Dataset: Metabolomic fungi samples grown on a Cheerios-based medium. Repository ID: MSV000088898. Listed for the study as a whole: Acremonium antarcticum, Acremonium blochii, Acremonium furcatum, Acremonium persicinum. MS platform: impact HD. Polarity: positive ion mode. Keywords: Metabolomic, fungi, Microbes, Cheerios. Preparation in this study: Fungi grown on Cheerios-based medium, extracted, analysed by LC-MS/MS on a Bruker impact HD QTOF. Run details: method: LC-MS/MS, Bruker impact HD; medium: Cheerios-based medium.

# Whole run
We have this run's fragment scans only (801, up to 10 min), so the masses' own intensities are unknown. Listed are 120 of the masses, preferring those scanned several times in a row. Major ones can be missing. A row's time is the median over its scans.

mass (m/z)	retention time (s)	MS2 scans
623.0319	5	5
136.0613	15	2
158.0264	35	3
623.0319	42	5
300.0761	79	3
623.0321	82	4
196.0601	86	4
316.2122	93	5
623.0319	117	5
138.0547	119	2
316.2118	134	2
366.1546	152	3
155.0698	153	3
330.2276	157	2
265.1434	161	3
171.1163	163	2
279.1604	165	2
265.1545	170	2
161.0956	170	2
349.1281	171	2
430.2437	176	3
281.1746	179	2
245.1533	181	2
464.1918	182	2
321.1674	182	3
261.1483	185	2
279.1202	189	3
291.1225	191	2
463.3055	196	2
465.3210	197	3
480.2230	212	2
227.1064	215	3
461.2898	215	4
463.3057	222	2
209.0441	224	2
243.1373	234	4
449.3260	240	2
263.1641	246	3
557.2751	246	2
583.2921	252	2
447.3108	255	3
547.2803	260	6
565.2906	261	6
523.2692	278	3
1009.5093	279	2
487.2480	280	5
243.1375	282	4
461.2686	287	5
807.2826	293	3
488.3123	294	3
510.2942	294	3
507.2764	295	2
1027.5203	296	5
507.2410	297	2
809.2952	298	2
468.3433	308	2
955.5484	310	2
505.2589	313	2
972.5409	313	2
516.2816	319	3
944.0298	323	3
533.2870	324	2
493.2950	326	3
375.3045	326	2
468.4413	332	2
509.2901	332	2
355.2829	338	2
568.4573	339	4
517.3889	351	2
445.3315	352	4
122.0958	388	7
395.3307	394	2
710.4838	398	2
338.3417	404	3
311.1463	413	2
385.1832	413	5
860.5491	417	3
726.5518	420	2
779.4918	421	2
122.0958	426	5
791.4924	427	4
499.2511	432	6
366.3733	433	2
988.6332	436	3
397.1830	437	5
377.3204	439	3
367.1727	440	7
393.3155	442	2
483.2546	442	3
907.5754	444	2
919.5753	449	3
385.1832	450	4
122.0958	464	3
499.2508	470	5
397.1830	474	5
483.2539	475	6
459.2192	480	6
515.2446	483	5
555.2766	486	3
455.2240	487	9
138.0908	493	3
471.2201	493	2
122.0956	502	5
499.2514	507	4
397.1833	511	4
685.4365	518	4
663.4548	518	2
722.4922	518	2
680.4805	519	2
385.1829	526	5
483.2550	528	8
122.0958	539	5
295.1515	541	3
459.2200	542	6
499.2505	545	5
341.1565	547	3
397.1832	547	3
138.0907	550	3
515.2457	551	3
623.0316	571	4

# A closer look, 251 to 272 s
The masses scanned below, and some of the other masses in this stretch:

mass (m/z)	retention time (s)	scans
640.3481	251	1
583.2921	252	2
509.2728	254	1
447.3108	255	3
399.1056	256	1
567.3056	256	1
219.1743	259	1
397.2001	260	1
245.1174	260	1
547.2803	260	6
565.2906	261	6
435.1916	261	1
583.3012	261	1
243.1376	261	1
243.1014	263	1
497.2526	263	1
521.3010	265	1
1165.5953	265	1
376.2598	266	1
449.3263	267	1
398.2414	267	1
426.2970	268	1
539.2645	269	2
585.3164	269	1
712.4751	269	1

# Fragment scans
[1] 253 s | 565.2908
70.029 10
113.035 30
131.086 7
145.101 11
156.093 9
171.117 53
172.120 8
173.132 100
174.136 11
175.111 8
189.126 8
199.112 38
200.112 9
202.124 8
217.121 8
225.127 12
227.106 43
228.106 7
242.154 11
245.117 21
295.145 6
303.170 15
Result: Fragments with one fitting formula: 171.117 C13H15+, 145.101 C11H13+, 131.086 C10H11+, 70.029 C3H4NO+. Formula: undetermined. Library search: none.

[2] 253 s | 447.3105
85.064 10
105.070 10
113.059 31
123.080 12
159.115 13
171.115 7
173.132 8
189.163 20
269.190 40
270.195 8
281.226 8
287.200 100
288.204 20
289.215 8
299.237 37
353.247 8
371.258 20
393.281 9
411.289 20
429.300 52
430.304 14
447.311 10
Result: Ion formula C27H43O5+; adduct and structure open.
Annotated peaks: 85.064 = C5H9O+ | 105.070 = C8H9+ | 113.059 = C6H9O2+ | 159.115 = C12H15+ | 171.115 = C13H15+ | 189.163 = C14H21+ | 269.190 = C19H25O+ (C8H18O4 lost) | 281.226 = C21H29+ (C6H14O5 lost) | 287.200 = C19H27O2+ (C8H16O3 lost) | 289.215 = C19H29O2+ (C8H14O3 lost) | 299.237 = C21H31O+ (C6H12O4 lost) | 353.247 = C24H33O2+ | 371.258 = C24H35O3+ (C3H8O2 lost) | 411.289 = C27H39O3+ (2 H2O lost) | 429.300 = C27H41O4+ (H2O lost) | 447.311 = C27H43O5+ precursor

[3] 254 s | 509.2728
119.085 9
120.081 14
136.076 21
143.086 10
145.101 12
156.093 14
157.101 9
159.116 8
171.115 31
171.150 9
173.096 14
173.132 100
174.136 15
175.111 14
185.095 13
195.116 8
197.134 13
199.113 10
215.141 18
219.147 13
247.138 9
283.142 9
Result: Fragments with one fitting formula: 157.101 C12H13+, 145.101 C11H13+, 143.086 C11H11+, 120.081 C8H10N+, 119.085 C9H11+. Formula: undetermined. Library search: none.

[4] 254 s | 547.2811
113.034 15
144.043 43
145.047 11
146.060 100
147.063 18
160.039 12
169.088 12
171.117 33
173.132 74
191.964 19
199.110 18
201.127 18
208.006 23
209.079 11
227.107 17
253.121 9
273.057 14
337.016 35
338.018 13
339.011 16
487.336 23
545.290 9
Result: Fragments with one fitting formula: 171.117 C13H15+, 113.034 C4H5N2O2+. Formula: undetermined. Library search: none.

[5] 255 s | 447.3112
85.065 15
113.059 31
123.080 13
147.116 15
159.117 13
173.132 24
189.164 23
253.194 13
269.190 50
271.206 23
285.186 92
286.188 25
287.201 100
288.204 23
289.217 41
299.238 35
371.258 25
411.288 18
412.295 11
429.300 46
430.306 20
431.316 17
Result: Ion formula probably C27H43O5+.
Annotated peaks: 85.065 = C5H9O+ | 113.059 = C6H9O2+ | 147.116 = C11H15+ | 159.117 = C12H15+ | 189.164 = C14H21+ | 253.194 = C19H25+ (C8H18O5 lost) | 269.190 = C19H25O+ (C8H18O4 lost) | 271.206 = C19H27O+ (C8H16O4 lost) | 285.186 = C19H25O2+ (C8H18O3 lost) | 287.201 = C19H27O2+ (C8H16O3 lost) | 289.217 = C19H29O2+ (C8H14O3 lost) | 299.238 = C21H31O+ (C6H12O4 lost) | 371.258 = C24H35O3+ (C3H8O2 lost) | 411.288 = C27H39O3+ (2 H2O lost) | 429.300 = C27H41O4+ (H2O lost)

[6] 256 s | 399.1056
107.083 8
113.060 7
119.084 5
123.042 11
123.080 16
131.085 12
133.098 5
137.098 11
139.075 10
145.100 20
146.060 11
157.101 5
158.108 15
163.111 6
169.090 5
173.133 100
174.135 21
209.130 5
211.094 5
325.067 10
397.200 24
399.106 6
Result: Ion formula probably C19H20NaO8+. This scan alone may not settle the call.
Annotated peaks: 113.060 = C6H9O2+ | 131.085 = C10H11+ | 139.075 = C8H11O2+ | 145.100 = C11H13+ | 157.101 = C12H13+ | 163.111 = C11H15O+ | 325.067 = C16H14NaO6+ (C3H6O2 lost) | 399.106 = C19H20NaO8+ precursor

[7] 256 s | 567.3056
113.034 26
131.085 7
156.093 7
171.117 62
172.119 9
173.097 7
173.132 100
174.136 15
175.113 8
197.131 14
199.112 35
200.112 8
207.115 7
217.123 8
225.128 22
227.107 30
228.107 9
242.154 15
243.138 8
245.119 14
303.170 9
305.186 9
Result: Fragments with one fitting formula: 171.117 C13H15+, 131.085 C10H11+. Formula: undetermined. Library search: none.

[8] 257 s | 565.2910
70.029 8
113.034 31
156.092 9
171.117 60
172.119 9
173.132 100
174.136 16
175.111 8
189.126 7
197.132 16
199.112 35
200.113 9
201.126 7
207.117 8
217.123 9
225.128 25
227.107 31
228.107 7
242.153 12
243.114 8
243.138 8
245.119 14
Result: Fragments with one fitting formula: 171.117 C13H15+, 70.029 C3H4NO+. Formula: undetermined. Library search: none.

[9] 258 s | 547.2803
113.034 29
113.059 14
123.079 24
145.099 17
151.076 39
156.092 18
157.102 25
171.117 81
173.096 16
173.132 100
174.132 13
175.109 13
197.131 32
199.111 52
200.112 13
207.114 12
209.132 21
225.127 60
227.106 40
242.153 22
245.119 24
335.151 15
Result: Fragments with one fitting formula: 171.117 C13H15+, 157.102 C12H13+. Formula: undetermined. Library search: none.

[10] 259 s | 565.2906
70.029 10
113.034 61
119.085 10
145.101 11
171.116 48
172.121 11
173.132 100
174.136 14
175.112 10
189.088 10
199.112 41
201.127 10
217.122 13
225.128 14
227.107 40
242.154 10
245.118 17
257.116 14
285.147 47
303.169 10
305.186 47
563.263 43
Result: Fragments with one fitting formula: 171.116 C13H15+, 145.101 C11H13+, 70.029 C3H4NO+. Formula: undetermined. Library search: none.

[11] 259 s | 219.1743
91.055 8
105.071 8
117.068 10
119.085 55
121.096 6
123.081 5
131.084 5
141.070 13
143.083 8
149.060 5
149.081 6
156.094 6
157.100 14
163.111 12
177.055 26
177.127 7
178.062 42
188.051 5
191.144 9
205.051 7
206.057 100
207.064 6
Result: Ion formula probably C15H23O+. Much of the strong signal is not assigned to this ion.

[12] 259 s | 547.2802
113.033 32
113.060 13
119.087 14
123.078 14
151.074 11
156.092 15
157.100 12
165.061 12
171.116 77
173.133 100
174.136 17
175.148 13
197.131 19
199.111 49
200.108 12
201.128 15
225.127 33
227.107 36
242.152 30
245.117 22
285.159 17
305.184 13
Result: Fragments with one fitting formula: 171.116 C13H15+, 113.060 C6H9O2+, 113.033 C4H5N2O2+. Formula: undetermined. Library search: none.

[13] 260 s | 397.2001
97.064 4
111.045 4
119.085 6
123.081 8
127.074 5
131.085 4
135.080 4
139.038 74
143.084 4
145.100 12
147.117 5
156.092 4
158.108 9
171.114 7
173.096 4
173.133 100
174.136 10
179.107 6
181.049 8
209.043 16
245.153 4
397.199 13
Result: Fragments with one fitting formula: 147.117 C11H15+, 119.085 C9H11+. Ranked ion formulas (unconfirmed): C22H30NaO5+, score 0.09. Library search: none.

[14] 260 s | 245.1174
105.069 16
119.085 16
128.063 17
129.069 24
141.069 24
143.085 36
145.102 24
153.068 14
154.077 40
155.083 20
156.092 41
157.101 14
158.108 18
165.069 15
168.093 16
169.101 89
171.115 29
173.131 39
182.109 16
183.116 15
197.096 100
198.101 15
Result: Ion formula C15H17O3+; adduct and structure open.
Annotated peaks: 105.069 = C8H9+ (C7H8O3 lost) | 119.085 = C9H11+ (C6H6O3 lost) | 129.069 = C10H9+ (C5H8O3 lost) | 141.069 = C11H9+ (C4H8O3 lost) | 143.085 = C11H11+ (C4H6O3 lost) | 145.102 = C11H13+ (C4H4O3 lost) | 157.101 = C12H13+ (C3H4O3 lost) | 165.069 = C13H9+ | 169.101 = C13H13+ (C2H4O3 lost) | 171.115 = C13H15+ (C2H2O3 lost) | 183.116 = C14H15+ (CH2O3 lost) | 197.096 = C14H13O+ (CH4O2 lost)

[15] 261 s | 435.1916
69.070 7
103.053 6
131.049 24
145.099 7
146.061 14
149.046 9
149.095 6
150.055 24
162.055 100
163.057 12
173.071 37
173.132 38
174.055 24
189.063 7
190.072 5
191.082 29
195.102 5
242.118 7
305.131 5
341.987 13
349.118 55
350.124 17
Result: Ion formula C25H27N2O5+; adduct and structure open.
Annotated peaks: 69.070 = C5H9+ | 103.053 = C8H7+ | 131.049 = C9H7O+ | 146.061 = C9H8NO+ | 149.095 = C10H13O+ | 150.055 = C8H8NO2+ | 162.055 = C9H8NO2+ | 173.071 = C10H9N2O+ | 174.055 = C10H8NO2+ | 191.082 = C10H11N2O2+ | 195.102 = C11H15O3+ | 242.118 = C15H16NO2+ (C10H11NO3 lost) | 305.131 = C24H17+ | 349.118 = C20H17N2O4+ (C5H10O lost)

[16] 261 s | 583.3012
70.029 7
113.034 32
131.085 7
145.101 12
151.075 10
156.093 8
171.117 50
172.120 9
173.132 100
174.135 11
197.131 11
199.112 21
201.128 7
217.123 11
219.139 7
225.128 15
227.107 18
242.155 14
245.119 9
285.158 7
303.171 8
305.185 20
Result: Fragments with one fitting formula: 171.117 C13H15+, 145.101 C11H13+, 131.085 C10H11+, 70.029 C3H4NO+. Formula: undetermined. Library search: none.

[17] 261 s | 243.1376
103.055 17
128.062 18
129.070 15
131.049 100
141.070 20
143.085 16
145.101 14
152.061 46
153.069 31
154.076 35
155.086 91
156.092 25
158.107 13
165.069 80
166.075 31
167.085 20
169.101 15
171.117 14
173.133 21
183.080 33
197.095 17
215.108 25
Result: Ion formula C16H19O2+; adduct and structure open.
Annotated peaks: 103.055 = C8H7+ (C8H12O2 lost) | 129.070 = C10H9+ (C6H10O2 lost) | 131.049 = C9H7O+ (C7H12O lost) | 141.070 = C11H9+ (C5H10O2 lost) | 143.085 = C11H11+ (C5H8O2 lost) | 145.101 = C11H13+ (C5H6O2 lost) | 153.069 = C12H9+ (C4H10O2 lost) | 155.086 = C12H11+ (C4H8O2 lost) | 165.069 = C13H9+ | 167.085 = C13H11+ (C3H8O2 lost) | 169.101 = C13H13+ (C3H6O2 lost) | 171.117 = C13H15+ (C3H4O2 lost) | 183.080 = C13H11O+ (C3H8O lost) | 197.095 = C14H13O+ (C2H6O lost) | 215.108 = C14H15O2+ (C2H4 lost)

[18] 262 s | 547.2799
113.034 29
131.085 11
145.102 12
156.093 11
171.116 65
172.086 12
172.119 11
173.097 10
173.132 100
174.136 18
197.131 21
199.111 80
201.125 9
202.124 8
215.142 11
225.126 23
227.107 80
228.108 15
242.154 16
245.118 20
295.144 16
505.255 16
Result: Fragments with one fitting formula: 171.116 C13H15+, 145.102 C11H13+, 131.085 C10H11+, 113.034 C4H5N2O2+. Formula: undetermined. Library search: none.

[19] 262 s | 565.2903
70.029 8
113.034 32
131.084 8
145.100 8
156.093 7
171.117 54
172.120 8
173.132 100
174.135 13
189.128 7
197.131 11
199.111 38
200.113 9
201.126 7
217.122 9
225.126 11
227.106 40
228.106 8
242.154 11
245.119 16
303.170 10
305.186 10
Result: Fragments with one fitting formula: 171.117 C13H15+, 70.029 C3H4NO+. Formula: undetermined. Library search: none.

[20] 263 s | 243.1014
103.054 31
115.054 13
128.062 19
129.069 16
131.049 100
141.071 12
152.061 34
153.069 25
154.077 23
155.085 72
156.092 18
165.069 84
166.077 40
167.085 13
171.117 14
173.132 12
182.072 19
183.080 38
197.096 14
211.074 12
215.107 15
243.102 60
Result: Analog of Desmethoxyyangonin (COc1cc(C=Cc2ccccc2)oc(=O)c1); mass difference +14.0157, +CH2. That gives C15H14O3 ([M+H]+). The link is tentative.
Annotated peaks: 103.054 = C8H7+ (C7H8O3 lost) | 115.054 = C9H7+ (C6H8O3 lost) | 129.069 = C10H9+ (C5H6O3 lost) | 131.049 = C9H7O+ (C6H8O2 lost) | 141.071 = C11H9+ (C4H6O3 lost) | 153.069 = C12H9+ (C3H6O3 lost) | 155.085 = C12H11+ (C3H4O3 lost) | 165.069 = C13H9+ (C2H6O3 lost) | 167.085 = C13H11+ (C2H4O3 lost) | 183.080 = C13H11O+ (C2H4O2 lost) | 197.096 = C14H13O+ (CH2O2 lost) | 211.074 = C14H11O2+ (CH4O lost) | 215.107 = C14H15O2+ (CO lost) | 243.102 = C15H15O3+ precursor

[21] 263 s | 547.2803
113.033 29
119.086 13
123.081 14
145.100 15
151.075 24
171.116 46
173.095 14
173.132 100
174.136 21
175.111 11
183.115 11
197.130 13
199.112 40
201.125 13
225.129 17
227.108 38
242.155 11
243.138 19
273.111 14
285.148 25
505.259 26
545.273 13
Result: Fragments with one fitting formula: 145.100 C11H13+, 119.086 C9H11+. Formula: undetermined. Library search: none.

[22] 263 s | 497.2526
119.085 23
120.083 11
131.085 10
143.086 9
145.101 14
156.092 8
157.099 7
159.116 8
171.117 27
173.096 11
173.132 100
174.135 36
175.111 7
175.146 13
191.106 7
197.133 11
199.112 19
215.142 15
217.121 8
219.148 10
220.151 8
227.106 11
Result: Ion formula probably C29H37O7+.
Ranked candidates for C29H36O7 [M+H]+: CC(=O)OC1=C2C(CC3C4CC=C5CC(OC(C)=O)CCC5(C)C4CCC23C)C2C(=O)OC(=O)C2C1 (38%) | other (62%)
Annotated peaks: 119.085 = C9H11+ | 131.085 = C10H11+ | 143.086 = C11H11+ | 145.101 = C11H13+ | 159.116 = C12H15+ | 171.117 = C13H15+ | 173.096 = C12H13O+ | 175.111 = C12H15O+ | 175.146 = C13H19+ | 191.106 = C12H15O2+ | 197.133 = C15H17+ | 199.112 = C14H15O+ | 215.142 = C15H19O+ | 217.121 = C14H17O2+ | 227.106 = C15H15O2+

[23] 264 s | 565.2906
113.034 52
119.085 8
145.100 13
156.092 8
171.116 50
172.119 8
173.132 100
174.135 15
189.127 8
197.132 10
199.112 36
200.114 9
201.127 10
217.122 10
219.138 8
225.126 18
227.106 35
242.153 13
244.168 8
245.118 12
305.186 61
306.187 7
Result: Formula: undetermined. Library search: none.

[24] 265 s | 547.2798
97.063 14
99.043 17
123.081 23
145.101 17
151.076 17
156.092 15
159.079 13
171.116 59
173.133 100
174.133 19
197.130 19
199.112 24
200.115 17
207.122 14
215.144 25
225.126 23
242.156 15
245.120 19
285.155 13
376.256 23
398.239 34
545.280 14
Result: Fragments with one fitting formula: 171.116 C13H15+, 151.076 C9H11O2+, 145.101 C11H13+. Formula: undetermined. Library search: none.

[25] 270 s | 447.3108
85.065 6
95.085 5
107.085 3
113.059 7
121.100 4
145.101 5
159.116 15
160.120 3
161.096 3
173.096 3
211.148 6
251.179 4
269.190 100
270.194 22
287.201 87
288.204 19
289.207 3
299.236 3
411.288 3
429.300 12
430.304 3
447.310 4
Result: Ion C27H43O5+, likely [M+H]+ of C27H42O5; structure open.
Annotated peaks: 85.065 = C5H9O+ | 95.085 = C7H11+ | 113.059 = C6H9O2+ | 121.100 = C9H13+ | 145.101 = C11H13+ | 159.116 = C12H15+ | 211.148 = C16H19+ | 269.190 = C19H25O+ (C8H18O4 lost) | 287.201 = C19H27O2+ (C8H16O3 lost) | 429.300 = C27H41O4+ (H2O lost) | 447.310 = C27H43O5+ precursor

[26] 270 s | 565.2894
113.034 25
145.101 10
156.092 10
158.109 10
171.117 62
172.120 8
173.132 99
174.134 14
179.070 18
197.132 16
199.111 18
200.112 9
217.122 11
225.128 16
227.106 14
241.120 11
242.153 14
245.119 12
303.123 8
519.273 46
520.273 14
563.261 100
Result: Fragments with one fitting formula: 171.117 C13H15+, 145.101 C11H13+, 113.034 C4H5N2O2+. Formula: undetermined. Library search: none.

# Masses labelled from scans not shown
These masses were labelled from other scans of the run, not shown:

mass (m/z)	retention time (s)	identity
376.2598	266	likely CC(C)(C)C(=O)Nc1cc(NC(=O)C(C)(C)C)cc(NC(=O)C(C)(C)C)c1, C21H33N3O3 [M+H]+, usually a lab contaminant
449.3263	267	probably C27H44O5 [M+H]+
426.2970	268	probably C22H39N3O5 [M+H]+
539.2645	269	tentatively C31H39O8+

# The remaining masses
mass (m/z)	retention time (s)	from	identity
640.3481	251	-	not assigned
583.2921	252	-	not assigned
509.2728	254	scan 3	not assigned
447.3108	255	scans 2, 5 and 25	probably C27H42O5 [M+H]+
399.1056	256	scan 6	tentatively C19H20NaO8+
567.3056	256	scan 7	not assigned
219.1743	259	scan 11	tentatively C15H23O+ (the spectrum may be mixed)
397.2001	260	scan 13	not assigned
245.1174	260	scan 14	C15H17O3+
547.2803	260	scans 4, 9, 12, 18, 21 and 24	not assigned
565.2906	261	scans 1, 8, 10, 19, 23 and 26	not assigned
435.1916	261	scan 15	C25H27N2O5+
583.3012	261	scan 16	not assigned
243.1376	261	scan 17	C16H19O2+
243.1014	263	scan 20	probably C15H14O3 [M+H]+
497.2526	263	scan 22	tentatively C29H37O7+
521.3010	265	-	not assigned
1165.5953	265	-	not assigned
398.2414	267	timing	probably [M+Na]+ of the molecule that gives 376.2598 (C21H33N3O3), usually a lab contaminant
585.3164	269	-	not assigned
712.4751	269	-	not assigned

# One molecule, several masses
- At 266 s, 2 masses probably come from one molecule, likely CC(C)(C)C(=O)Nc1cc(NC(=O)C(C)(C)C)cc(NC(=O)C(C)(C)C)c1 (C21H33N3O3), usually a lab contaminant: 376.2598 [M+H]+ and 398.2414 [M+Na]+.